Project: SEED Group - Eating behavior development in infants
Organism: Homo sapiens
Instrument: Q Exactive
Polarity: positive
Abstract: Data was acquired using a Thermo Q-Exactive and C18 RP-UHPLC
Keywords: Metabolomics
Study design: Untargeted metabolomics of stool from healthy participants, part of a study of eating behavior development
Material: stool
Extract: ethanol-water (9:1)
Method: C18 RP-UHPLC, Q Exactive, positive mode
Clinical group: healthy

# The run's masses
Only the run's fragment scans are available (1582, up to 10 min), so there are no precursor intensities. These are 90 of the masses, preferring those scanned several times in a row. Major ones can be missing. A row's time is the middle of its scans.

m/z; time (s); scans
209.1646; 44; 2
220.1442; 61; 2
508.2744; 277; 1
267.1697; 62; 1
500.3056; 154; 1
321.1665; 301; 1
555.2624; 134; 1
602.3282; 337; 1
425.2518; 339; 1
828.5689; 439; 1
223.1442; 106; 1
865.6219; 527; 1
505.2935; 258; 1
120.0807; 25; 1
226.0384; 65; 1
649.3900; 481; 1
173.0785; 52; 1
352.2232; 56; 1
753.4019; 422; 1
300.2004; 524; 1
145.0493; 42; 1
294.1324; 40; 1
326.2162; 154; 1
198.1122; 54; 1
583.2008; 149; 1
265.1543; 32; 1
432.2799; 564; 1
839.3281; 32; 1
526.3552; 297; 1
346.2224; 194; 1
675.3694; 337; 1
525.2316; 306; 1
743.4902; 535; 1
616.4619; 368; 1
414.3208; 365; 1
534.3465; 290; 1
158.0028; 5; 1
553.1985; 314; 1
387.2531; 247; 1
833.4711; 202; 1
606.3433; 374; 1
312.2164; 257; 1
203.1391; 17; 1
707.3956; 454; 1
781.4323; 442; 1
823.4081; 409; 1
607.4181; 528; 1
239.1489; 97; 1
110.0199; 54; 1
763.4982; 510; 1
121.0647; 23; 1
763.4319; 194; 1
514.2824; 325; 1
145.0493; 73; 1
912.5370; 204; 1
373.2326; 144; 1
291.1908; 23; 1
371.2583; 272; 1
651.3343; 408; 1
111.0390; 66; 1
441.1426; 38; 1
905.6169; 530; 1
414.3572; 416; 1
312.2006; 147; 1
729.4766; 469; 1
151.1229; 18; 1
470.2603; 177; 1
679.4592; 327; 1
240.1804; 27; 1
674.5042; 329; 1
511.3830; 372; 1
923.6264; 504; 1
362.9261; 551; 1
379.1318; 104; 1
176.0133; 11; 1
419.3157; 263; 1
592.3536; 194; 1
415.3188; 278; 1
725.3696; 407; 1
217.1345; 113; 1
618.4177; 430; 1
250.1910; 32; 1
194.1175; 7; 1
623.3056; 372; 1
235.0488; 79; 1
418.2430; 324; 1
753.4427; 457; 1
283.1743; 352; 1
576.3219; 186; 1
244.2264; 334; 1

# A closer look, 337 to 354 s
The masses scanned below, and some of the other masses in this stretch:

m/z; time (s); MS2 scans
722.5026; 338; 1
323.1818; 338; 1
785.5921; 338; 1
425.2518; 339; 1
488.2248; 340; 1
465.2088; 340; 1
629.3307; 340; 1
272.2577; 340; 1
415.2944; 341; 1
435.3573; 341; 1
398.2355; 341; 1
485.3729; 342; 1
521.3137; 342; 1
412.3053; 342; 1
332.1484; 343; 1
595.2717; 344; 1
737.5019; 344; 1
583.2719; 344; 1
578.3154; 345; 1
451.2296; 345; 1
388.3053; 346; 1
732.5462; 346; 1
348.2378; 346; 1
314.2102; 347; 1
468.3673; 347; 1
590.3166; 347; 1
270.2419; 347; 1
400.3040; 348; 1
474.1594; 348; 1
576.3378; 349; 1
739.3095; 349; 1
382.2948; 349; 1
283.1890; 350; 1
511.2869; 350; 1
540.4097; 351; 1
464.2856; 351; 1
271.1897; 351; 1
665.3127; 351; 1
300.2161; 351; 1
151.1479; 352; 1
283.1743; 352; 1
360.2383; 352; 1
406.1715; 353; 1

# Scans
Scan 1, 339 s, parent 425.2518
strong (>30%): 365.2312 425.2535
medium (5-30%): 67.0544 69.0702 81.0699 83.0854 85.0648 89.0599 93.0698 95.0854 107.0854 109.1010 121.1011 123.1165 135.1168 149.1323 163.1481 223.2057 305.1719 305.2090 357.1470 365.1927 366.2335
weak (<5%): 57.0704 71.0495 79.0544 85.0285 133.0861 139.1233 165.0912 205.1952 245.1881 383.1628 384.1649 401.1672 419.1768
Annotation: Ion C21H38NaO7+, likely [M+Na]+ of C21H38O7; structure open.
Peak formulas, by exact mass: 425.2535 = C21H38NaO7+ (precursor); 365.1927 = C18H30NaO6+ (loss of C3H8O); 305.2090 = C17H30NaO3+; 305.1719 = C16H26NaO4+; 245.1881 = C15H26NaO+; 223.2057 = C15H27O+; 205.1952 = C15H25+; 165.0912 = C10H13O2+; 163.1481 = C12H19+; 149.1323 = C11H17+; 135.1168 = C10H15+; 123.1165 = C9H15+; 121.1011 = C9H13+; 109.1010 = C8H13+; 107.0854 = C8H11+; 95.0854 = C7H11+; 93.0698 = C7H9+; 89.0599 = C4H9O2+; 85.0648 = C5H9O+; 85.0285 = C4H5O2+; 83.0854 = C6H11+; 81.0699 = C6H9+; 79.0544 = C6H7+; 71.0495 = C4H7O+; 69.0702 = C5H9+; 67.0544 = C5H7+; 57.0704 = C4H9+

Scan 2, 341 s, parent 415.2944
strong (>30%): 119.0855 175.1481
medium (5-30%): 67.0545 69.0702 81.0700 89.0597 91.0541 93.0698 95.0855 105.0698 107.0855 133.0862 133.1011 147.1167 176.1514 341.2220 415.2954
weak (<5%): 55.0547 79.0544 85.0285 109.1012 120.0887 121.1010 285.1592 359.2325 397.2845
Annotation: Ion formula probably C25H39N2O3+.
Peak formulas, by exact mass: 415.2954 = C25H39N2O3+ (precursor); 397.2845 = C25H37N2O2+ (loss of H2O); 341.2220 = C21H29N2O2+ (loss of C4H10O); 285.1592 = C17H21N2O2+; 175.1481 = C13H19+; 147.1167 = C11H15+; 119.0855 = C9H11+; 109.1012 = C8H13+; 107.0855 = C8H11+; 105.0698 = C8H9+; 95.0855 = C7H11+; 93.0698 = C7H9+; 91.0541 = C7H7+; 85.0285 = C4H5O2+; 81.0700 = C6H9+; 79.0544 = C6H7+; 69.0702 = C5H9+; 67.0545 = C5H7+; 55.0547 = C4H7+

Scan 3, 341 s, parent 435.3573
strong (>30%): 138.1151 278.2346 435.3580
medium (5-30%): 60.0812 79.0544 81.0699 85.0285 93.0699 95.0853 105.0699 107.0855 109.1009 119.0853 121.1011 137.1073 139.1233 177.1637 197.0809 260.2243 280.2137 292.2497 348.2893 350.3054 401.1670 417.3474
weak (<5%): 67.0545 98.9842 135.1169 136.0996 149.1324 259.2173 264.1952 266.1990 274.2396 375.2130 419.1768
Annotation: Ion formula probably C26H47N2O3+.
Peak formulas, by exact mass: 435.3580 = C26H47N2O3+ (precursor); 417.3474 = C26H45N2O2+ (loss of H2O); 350.3054 = C22H40NO2+ (loss of C4H7NO); 348.2893 = C22H38NO2+ (loss of C4H9NO); 292.2497 = C18H32N2O+•; 280.2137 = C16H28N2O2+•; 278.2346 = C17H30N2O+•; 264.1952 = C16H26NO2+; 259.2173 = C17H27N2+; 177.1637 = C13H21+; 149.1324 = C11H17+; 139.1233 = C8H15N2+; 137.1073 = C8H13N2+; 135.1169 = C10H15+; 121.1011 = C9H13+; 119.0853 = C9H11+; 109.1009 = C8H13+; 107.0855 = C8H11+; 105.0699 = C8H9+; 95.0853 = C7H11+; 93.0699 = C7H9+; 85.0285 = C4H5O2+; 81.0699 = C6H9+; 79.0544 = C6H7+; 67.0545 = C5H7+; 60.0812 = C3H10N+

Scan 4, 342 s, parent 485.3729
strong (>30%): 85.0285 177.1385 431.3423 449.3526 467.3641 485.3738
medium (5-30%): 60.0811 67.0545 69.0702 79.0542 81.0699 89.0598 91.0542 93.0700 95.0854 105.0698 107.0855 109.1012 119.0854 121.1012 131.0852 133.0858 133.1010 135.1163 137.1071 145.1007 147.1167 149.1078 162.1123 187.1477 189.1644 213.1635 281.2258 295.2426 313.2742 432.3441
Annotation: Ion C30H49N2O3+, likely [M+H]+ of C30H48N2O3; structure open.
Peak formulas, by exact mass: 485.3738 = C30H49N2O3+ (precursor); 467.3641 = C30H47N2O2+ (loss of H2O); 449.3526 = C30H45N2O+ (loss of 2 H2O); 431.3423 = C30H43N2+ (loss of 3 H2O); 313.2742 = C19H37O3+; 295.2426 = C22H31+; 281.2258 = C21H29+; 213.1635 = C16H21+; 189.1644 = C14H21+; 187.1477 = C14H19+; 177.1385 = C11H17N2+; 162.1123 = C7H16NO3+; 149.1078 = C9H13N2+; 147.1167 = C11H15+; 145.1007 = C11H13+; 137.1071 = C8H13N2+; 135.1163 = C10H15+; 131.0852 = C10H11+; 121.1012 = C9H13+; 119.0854 = C9H11+; 109.1012 = C8H13+; 107.0855 = C8H11+; 105.0698 = C8H9+; 95.0854 = C7H11+; 93.0700 = C7H9+; 91.0542 = C7H7+; 85.0285 = C4H5O2+; 81.0699 = C6H9+; 79.0542 = C6H7+; 69.0702 = C5H9+; 67.0545 = C5H7+; 60.0811 = C3H10N+
Structure candidates for C30H48N2O3 [M+H]+, most likely first: Cc1nc(C)c(CCC(C)C2CCC3C4C(O)CC5CC(O)CCC5(C)C4CC(O)C23C)nc1C (in silico) 0.13; something else 0.87

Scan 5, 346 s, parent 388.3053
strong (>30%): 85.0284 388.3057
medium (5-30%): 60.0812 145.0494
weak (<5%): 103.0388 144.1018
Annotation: CAR 14:0;O, C21H41NO5, [M+H]+; acylcarnitine by its class-specific fragments. Only the carbons, unsaturation and extra oxygens of the chain are known.
Peak formulas, by exact mass: 388.3057 = C21H42NO5+ (precursor); 145.0494 = C6H9O4+; 144.1018 = C7H14NO2+; 85.0284 = C4H5O2+; 60.0812 = C3H10N+

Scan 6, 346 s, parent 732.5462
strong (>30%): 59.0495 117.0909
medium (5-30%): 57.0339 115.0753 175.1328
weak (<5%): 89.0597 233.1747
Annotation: [M+NH4]+ of C36H74O13: PPG (12), CC(O)COC(C)COC(C)COC(C)COC(C)COC(C)COC(C)COC(C)COC(C)COC(C)COC(C)COC(C)CO.
Peak formulas, by exact mass: 233.1747 = C12H25O4+; 175.1328 = C9H19O3+; 117.0909 = C6H13O2+; 115.0753 = C6H11O2+; 59.0495 = C3H7O+; 57.0339 = C3H5O+
Structure candidates for C36H74O13 [M+NH4]+, most likely first: PPG (12), CC(O)COC(C)COC(C)COC(C)COC(C)COC(C)COC(C)COC(C)COC(C)COC(C)COC(C)COC(C)CO 0.95; something else 0.05

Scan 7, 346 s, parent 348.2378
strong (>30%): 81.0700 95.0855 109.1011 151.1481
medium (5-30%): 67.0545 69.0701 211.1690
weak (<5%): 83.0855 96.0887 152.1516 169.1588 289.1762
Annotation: Ion C17H34NO6+, likely [M+NH4]+ of C17H30O6; structure open.
Peak formulas, by exact mass: 211.1690 = C13H23O2+; 151.1481 = C11H19+; 109.1011 = C8H13+; 95.0855 = C7H11+; 81.0700 = C6H9+; 69.0701 = C5H9+; 67.0545 = C5H7+
Structure candidates for C17H30O6 [M+NH4]+, most likely first: (3,7-diacetyloxy-2,8-dimethylnonan-5-yl) acetate, CC(=O)OC(CC(OC(C)=O)C(C)C)CC(OC(C)=O)C(C)C 0.11; 2,2-bis(acetyloxymethyl)nonyl acetate, CCCCCCCC(COC(C)=O)(COC(C)=O)COC(C)=O 0.04; something else 0.85

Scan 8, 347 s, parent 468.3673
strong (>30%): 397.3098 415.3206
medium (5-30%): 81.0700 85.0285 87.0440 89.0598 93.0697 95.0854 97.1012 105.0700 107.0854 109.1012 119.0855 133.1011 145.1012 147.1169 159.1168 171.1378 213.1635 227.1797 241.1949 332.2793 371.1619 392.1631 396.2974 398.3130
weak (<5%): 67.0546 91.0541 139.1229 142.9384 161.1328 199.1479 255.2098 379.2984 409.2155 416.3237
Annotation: Tentative: trihydroxycholestanoic acid (C27H46O5, [M+NH4]+), CC(CCCC(C)C1CCC2C3C(O)CC4CC(O)CCC4(C)C3CC(O)C12C)C(=O)O, or a close isomer.
Peak formulas, by exact mass: 415.3206 = C27H43O3+ (loss of 2 H2O + NH3); 397.3098 = C27H41O2+; 379.2984 = C27H39O+; 255.2098 = C19H27+; 241.1949 = C18H25+; 227.1797 = C17H23+; 213.1635 = C16H21+; 199.1479 = C15H19+; 161.1328 = C12H17+; 159.1168 = C12H15+; 147.1169 = C11H15+; 145.1012 = C11H13+; 119.0855 = C9H11+; 109.1012 = C8H13+; 107.0854 = C8H11+; 105.0700 = C8H9+; 97.1012 = C7H13+; 95.0854 = C7H11+; 93.0697 = C7H9+; 91.0541 = C7H7+; 81.0700 = C6H9+

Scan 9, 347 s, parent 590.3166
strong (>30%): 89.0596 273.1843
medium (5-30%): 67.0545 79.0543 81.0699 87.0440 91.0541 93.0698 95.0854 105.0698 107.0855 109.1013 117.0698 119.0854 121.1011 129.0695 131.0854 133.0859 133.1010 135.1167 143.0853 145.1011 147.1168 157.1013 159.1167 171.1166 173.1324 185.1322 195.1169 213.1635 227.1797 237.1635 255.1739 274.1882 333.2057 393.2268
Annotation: Ion C28H48NO12+, likely [M+NH4]+ of C28H44O12; structure open.
Peak formulas, by exact mass: 393.2268 = C22H33O6+; 333.2057 = C20H29O4+; 273.1843 = C18H25O2+; 255.1739 = C18H23O+; 237.1635 = C18H21+; 227.1797 = C17H23+; 213.1635 = C16H21+; 195.1169 = C15H15+; 185.1322 = C14H17+; 173.1324 = C13H17+; 171.1166 = C13H15+; 159.1167 = C12H15+; 157.1013 = C12H13+; 147.1168 = C11H15+; 145.1011 = C11H13+; 143.0853 = C11H11+; 135.1167 = C10H15+; 131.0854 = C10H11+; 129.0695 = C10H9+; 121.1011 = C9H13+; 119.0854 = C9H11+; 117.0698 = C9H9+; 109.1013 = C8H13+; 107.0855 = C8H11+; 105.0698 = C8H9+; 95.0854 = C7H11+; 93.0698 = C7H9+; 91.0541 = C7H7+; 89.0596 = C4H9O2+; 87.0440 = C4H7O2+; 81.0699 = C6H9+; 79.0543 = C6H7+; 67.0545 = C5H7+

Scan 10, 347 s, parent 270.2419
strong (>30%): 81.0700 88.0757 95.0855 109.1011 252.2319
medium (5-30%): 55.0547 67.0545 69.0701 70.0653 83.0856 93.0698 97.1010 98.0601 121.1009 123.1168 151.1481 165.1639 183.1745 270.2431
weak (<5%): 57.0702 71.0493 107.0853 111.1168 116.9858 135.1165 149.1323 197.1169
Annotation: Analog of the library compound (CCCCCCCCCCCCCC(=O)CN); mass difference +27.9949, +CO. That gives C16H31NO2 ([M+H]+). The formula is firmer than the structure.
Peak formulas, by exact mass: 270.2431 = C16H32NO2+ (precursor); 252.2319 = C16H30NO+ (loss of H2O); 123.1168 = C9H15+; 111.1168 = C8H15+; 109.1011 = C8H13+; 98.0601 = C5H8NO+; 97.1010 = C7H13+; 95.0855 = C7H11+; 83.0856 = C6H11+; 81.0700 = C6H9+; 71.0493 = C4H7O+; 70.0653 = C4H8N+; 69.0701 = C5H9+; 67.0545 = C5H7+; 57.0702 = C4H9+; 55.0547 = C4H7+

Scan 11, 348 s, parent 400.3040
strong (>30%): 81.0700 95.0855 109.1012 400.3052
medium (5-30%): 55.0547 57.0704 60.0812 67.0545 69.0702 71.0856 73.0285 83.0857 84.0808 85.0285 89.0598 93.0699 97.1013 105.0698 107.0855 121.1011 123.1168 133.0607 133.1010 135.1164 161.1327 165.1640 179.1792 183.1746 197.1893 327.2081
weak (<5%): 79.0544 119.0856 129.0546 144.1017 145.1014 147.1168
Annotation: Level 3: CAR 15:1;O | C22H41NO5 | [M+H]+.
Peak formulas, by exact mass: 400.3052 = C22H42NO5+ (precursor); 197.1893 = C13H25O+; 183.1746 = C12H23O+; 179.1792 = C13H23+; 165.1640 = C12H21+; 161.1327 = C12H17+; 147.1168 = C11H15+; 145.1014 = C11H13+; 144.1017 = C7H14NO2+; 135.1164 = C10H15+; 129.0546 = C6H9O3+; 123.1168 = C9H15+; 121.1011 = C9H13+; 119.0856 = C9H11+; 109.1012 = C8H13+; 107.0855 = C8H11+; 105.0698 = C8H9+; 97.1013 = C7H13+; 95.0855 = C7H11+; 93.0699 = C7H9+; 85.0285 = C4H5O2+; 84.0808 = C5H10N+; 83.0857 = C6H11+; 81.0700 = C6H9+; 79.0544 = C6H7+; 73.0285 = C3H5O2+; 71.0856 = C5H11+; 69.0702 = C5H9+; 67.0545 = C5H7+; 60.0812 = C3H10N+; 57.0704 = C4H9+; 55.0547 = C4H7+

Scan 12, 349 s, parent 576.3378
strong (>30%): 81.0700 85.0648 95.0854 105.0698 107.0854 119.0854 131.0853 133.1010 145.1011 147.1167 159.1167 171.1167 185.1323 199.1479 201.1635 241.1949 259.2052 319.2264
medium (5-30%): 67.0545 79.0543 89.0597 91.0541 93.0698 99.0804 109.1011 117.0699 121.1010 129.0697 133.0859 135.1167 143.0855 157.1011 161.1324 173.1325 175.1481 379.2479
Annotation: Level 3: related to the [M+NH4]+ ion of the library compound, C=C1C(OC2OC(CO)C(O)C(O)C2O)CC2C(C)(C)C(O)CCC2(C)C1CCC(C)=CCOC(=O)CC(=O)O, with -C (-12.0000 Da). That gives C28H46O11 ([M+NH4]+). The formula is firmer than the structure.
Peak formulas, by exact mass: 241.1949 = C18H25+; 201.1635 = C15H21+; 199.1479 = C15H19+; 185.1323 = C14H17+; 175.1481 = C13H19+; 173.1325 = C13H17+; 171.1167 = C13H15+; 161.1324 = C12H17+; 159.1167 = C12H15+; 157.1011 = C12H13+; 147.1167 = C11H15+; 145.1011 = C11H13+; 143.0855 = C11H11+; 135.1167 = C10H15+; 131.0853 = C10H11+; 129.0697 = C10H9+; 121.1010 = C9H13+; 119.0854 = C9H11+; 117.0699 = C9H9+; 109.1011 = C8H13+; 107.0854 = C8H11+; 105.0698 = C8H9+; 95.0854 = C7H11+; 93.0698 = C7H9+; 91.0541 = C7H7+; 81.0700 = C6H9+; 79.0543 = C6H7+; 67.0545 = C5H7+

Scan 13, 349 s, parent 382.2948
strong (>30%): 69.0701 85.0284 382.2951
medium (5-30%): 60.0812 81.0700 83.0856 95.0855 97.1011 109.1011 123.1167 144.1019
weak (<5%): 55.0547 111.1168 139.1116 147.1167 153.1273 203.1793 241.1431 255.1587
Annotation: Elutes with scan 11, and together they fit one molecule, C22H41NO5, as [M+H]+ there and [M+H-H2O]+ here. So this ion is probably C22H40NO4+.
Peak formulas, by exact mass: 382.2951 = C22H40NO4+ (precursor); 203.1793 = C15H23+; 147.1167 = C11H15+; 144.1019 = C7H14NO2+; 123.1167 = C9H15+; 111.1168 = C8H15+; 109.1011 = C8H13+; 97.1011 = C7H13+; 95.0855 = C7H11+; 85.0284 = C4H5O2+; 83.0856 = C6H11+; 81.0700 = C6H9+; 69.0701 = C5H9+; 60.0812 = C3H10N+; 55.0547 = C4H7+

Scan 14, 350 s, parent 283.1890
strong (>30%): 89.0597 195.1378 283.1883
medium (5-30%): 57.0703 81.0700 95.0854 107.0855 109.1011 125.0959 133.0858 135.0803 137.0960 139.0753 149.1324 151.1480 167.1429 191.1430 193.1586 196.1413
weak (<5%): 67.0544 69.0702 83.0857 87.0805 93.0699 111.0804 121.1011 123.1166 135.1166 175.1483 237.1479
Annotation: Ion C16H27O4+, likely [M+H]+ of C16H26O4; structure open.
Peak formulas, by exact mass: 283.1883 = C16H27O4+ (precursor); 195.1378 = C12H19O2+ (loss of C4H8O2); 193.1586 = C13H21O+ (loss of C3H6O3); 191.1430 = C13H19O+ (loss of C3H8O3); 167.1429 = C11H19O+; 151.1480 = C11H19+; 149.1324 = C11H17+; 139.0753 = C8H11O2+; 137.0960 = C9H13O+; 135.1166 = C10H15+; 135.0803 = C9H11O+; 125.0959 = C8H13O+; 123.1166 = C9H15+; 121.1011 = C9H13+; 109.1011 = C8H13+; 107.0855 = C8H11+; 95.0854 = C7H11+; 93.0699 = C7H9+; 81.0700 = C6H9+; 69.0702 = C5H9+; 57.0703 = C4H9+

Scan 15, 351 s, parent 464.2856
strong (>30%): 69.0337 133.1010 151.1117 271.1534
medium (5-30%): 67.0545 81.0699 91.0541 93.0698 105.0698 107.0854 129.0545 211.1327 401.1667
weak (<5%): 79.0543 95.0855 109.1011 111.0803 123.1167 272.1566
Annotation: Ion C22H42NO9+, likely [M+NH4]+ of C22H38O9; structure open.
Peak formulas, by exact mass: 271.1534 = C14H23O5+; 211.1327 = C12H19O3+; 151.1117 = C10H15O+; 129.0545 = C6H9O3+; 123.1167 = C9H15+; 111.0803 = C7H11O+; 109.1011 = C8H13+; 107.0854 = C8H11+; 105.0698 = C8H9+; 93.0698 = C7H9+; 91.0541 = C7H7+; 81.0699 = C6H9+; 69.0337 = C4H5O+; 67.0545 = C5H7+

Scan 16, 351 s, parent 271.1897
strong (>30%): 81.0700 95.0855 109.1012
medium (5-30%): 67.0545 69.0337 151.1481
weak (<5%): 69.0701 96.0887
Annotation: Ion C15H27O4+, likely [M+H]+ of C15H26O4; structure open.
Peak formulas, by exact mass: 151.1481 = C11H19+; 109.1012 = C8H13+; 95.0855 = C7H11+; 81.0700 = C6H9+; 69.0701 = C5H9+; 69.0337 = C4H5O+; 67.0545 = C5H7+

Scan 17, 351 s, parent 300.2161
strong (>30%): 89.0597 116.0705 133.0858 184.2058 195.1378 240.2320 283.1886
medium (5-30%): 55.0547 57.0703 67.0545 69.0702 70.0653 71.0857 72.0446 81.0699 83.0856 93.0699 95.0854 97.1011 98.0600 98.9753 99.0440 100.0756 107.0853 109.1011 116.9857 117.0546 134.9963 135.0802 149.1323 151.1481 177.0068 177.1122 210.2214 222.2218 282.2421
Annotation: Comes out with scan 14, and the two masses fit one molecule, C16H26O4, as [M+H]+ there and [M+NH4]+ here. The ion is then C16H30NO4+.
Peak formulas, by exact mass: 222.2218 = C15H28N+ (loss of CH2O4); 210.2214 = C14H28N+ (loss of C2H2O4); 195.1378 = C12H19O2+; 184.2058 = C12H26N+; 151.1481 = C11H19+; 149.1323 = C11H17+; 135.0802 = C9H11O+; 117.0546 = C5H9O3+; 116.0705 = C5H10NO2+; 109.1011 = C8H13+; 107.0853 = C8H11+; 100.0756 = C5H10NO+; 99.0440 = C5H7O2+; 98.0600 = C5H8NO+; 97.1011 = C7H13+; 95.0854 = C7H11+; 93.0699 = C7H9+; 83.0856 = C6H11+; 81.0699 = C6H9+; 72.0446 = C3H6NO+; 71.0857 = C5H11+; 70.0653 = C4H8N+; 69.0702 = C5H9+; 67.0545 = C5H7+; 57.0703 = C4H9+; 55.0547 = C4H7+

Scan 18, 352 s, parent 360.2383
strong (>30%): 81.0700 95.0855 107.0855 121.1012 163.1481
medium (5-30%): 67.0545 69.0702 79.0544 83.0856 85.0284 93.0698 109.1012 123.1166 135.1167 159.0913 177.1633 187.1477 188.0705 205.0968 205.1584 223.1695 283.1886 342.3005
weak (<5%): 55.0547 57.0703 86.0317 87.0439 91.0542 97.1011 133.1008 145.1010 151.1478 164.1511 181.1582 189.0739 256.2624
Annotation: Ion formula C18H34NO6+; adduct and structure open.
Peak formulas, by exact mass: 223.1695 = C14H23O2+; 188.0705 = C11H10NO2+; 187.1477 = C14H19+; 181.1582 = C12H21O+; 177.1633 = C13H21+; 163.1481 = C12H19+; 135.1167 = C10H15+; 123.1166 = C9H15+; 121.1012 = C9H13+; 109.1012 = C8H13+; 107.0855 = C8H11+; 95.0855 = C7H11+; 93.0698 = C7H9+; 87.0439 = C4H7O2+; 85.0284 = C4H5O2+; 83.0856 = C6H11+; 81.0700 = C6H9+; 79.0544 = C6H7+; 69.0702 = C5H9+; 67.0545 = C5H7+; 57.0703 = C4H9+; 55.0547 = C4H7+

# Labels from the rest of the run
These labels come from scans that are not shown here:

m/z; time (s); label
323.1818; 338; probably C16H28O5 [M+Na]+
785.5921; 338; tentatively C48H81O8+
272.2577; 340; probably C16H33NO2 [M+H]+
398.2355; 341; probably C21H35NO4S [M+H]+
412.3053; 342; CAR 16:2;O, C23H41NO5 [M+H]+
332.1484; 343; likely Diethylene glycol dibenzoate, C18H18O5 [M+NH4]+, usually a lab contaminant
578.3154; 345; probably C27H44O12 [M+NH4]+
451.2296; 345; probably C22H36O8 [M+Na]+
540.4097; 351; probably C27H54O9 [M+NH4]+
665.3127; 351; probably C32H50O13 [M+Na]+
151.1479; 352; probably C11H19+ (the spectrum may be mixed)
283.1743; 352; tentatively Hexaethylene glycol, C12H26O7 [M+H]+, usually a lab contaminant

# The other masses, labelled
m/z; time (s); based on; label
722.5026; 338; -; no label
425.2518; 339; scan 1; probably C21H38O7 [M+Na]+
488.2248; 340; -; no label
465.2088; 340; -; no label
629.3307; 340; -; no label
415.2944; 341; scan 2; tentatively C25H39N2O3+
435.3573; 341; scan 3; tentatively C26H47N2O3+
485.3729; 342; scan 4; probably C30H48N2O3 [M+H]+
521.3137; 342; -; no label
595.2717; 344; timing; probably [M+Na]+ of the molecule that gives 590.3166 (C28H44O12)
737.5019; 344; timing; probably [M+Na]+ of the molecule that gives 732.5462 (PPG (12)), usually a lab contaminant
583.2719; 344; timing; probably [M+Na]+ of the molecule that gives 578.3154 (C27H44O12)
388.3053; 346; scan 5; CAR 14:0;O, C21H41NO5 [M+H]+
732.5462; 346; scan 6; PPG (12), C36H74O13 [M+NH4]+, usually a lab contaminant
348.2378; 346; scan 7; probably C17H30O6 [M+NH4]+
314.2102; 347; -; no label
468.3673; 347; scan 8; tentatively trihydroxycholestanoic acid or an isomer, C27H46O5 [M+NH4]+
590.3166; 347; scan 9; probably C28H44O12 [M+NH4]+
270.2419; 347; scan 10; probably C16H31NO2 [M+H]+
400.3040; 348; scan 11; CAR 15:1;O, C22H41NO5 [M+H]+
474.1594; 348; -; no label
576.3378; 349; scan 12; probably C28H46O11 [M+NH4]+
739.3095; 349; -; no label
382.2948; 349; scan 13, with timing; probably [M+H-H2O]+ of the molecule that gives 400.3040 (CAR 15:1;O)
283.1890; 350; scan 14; probably C16H26O4 [M+H]+
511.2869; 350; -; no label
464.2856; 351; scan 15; probably C22H38O9 [M+NH4]+
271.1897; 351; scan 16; probably C15H26O4 [M+H]+
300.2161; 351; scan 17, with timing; probably [M+NH4]+ of the molecule that gives 283.1890 (C16H26O4)
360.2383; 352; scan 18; C18H34NO6+
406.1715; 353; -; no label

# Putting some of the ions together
- At 345 s, 2 masses probably come from one molecule, C27H44O12: 578.3154 [M+NH4]+ and 583.2719 [M+Na]+.
- At 346 s, 2 masses probably come from one molecule, PPG (12) (C36H74O13), usually a lab contaminant: 732.5462 [M+NH4]+ and 737.5019 [M+Na]+.
- At 347 s, 2 masses probably come from one molecule, C28H44O12: 590.3166 [M+NH4]+ and 595.2717 [M+Na]+.
- At 348 s, 2 masses probably come from one molecule, CAR 15:1;O (C22H41NO5): 400.3040 [M+H]+ and 382.2948 [M+H-H2O]+.
- At 350 s, 2 masses probably come from one molecule, C16H26O4: 283.1890 [M+H]+ and 300.2161 [M+NH4]+.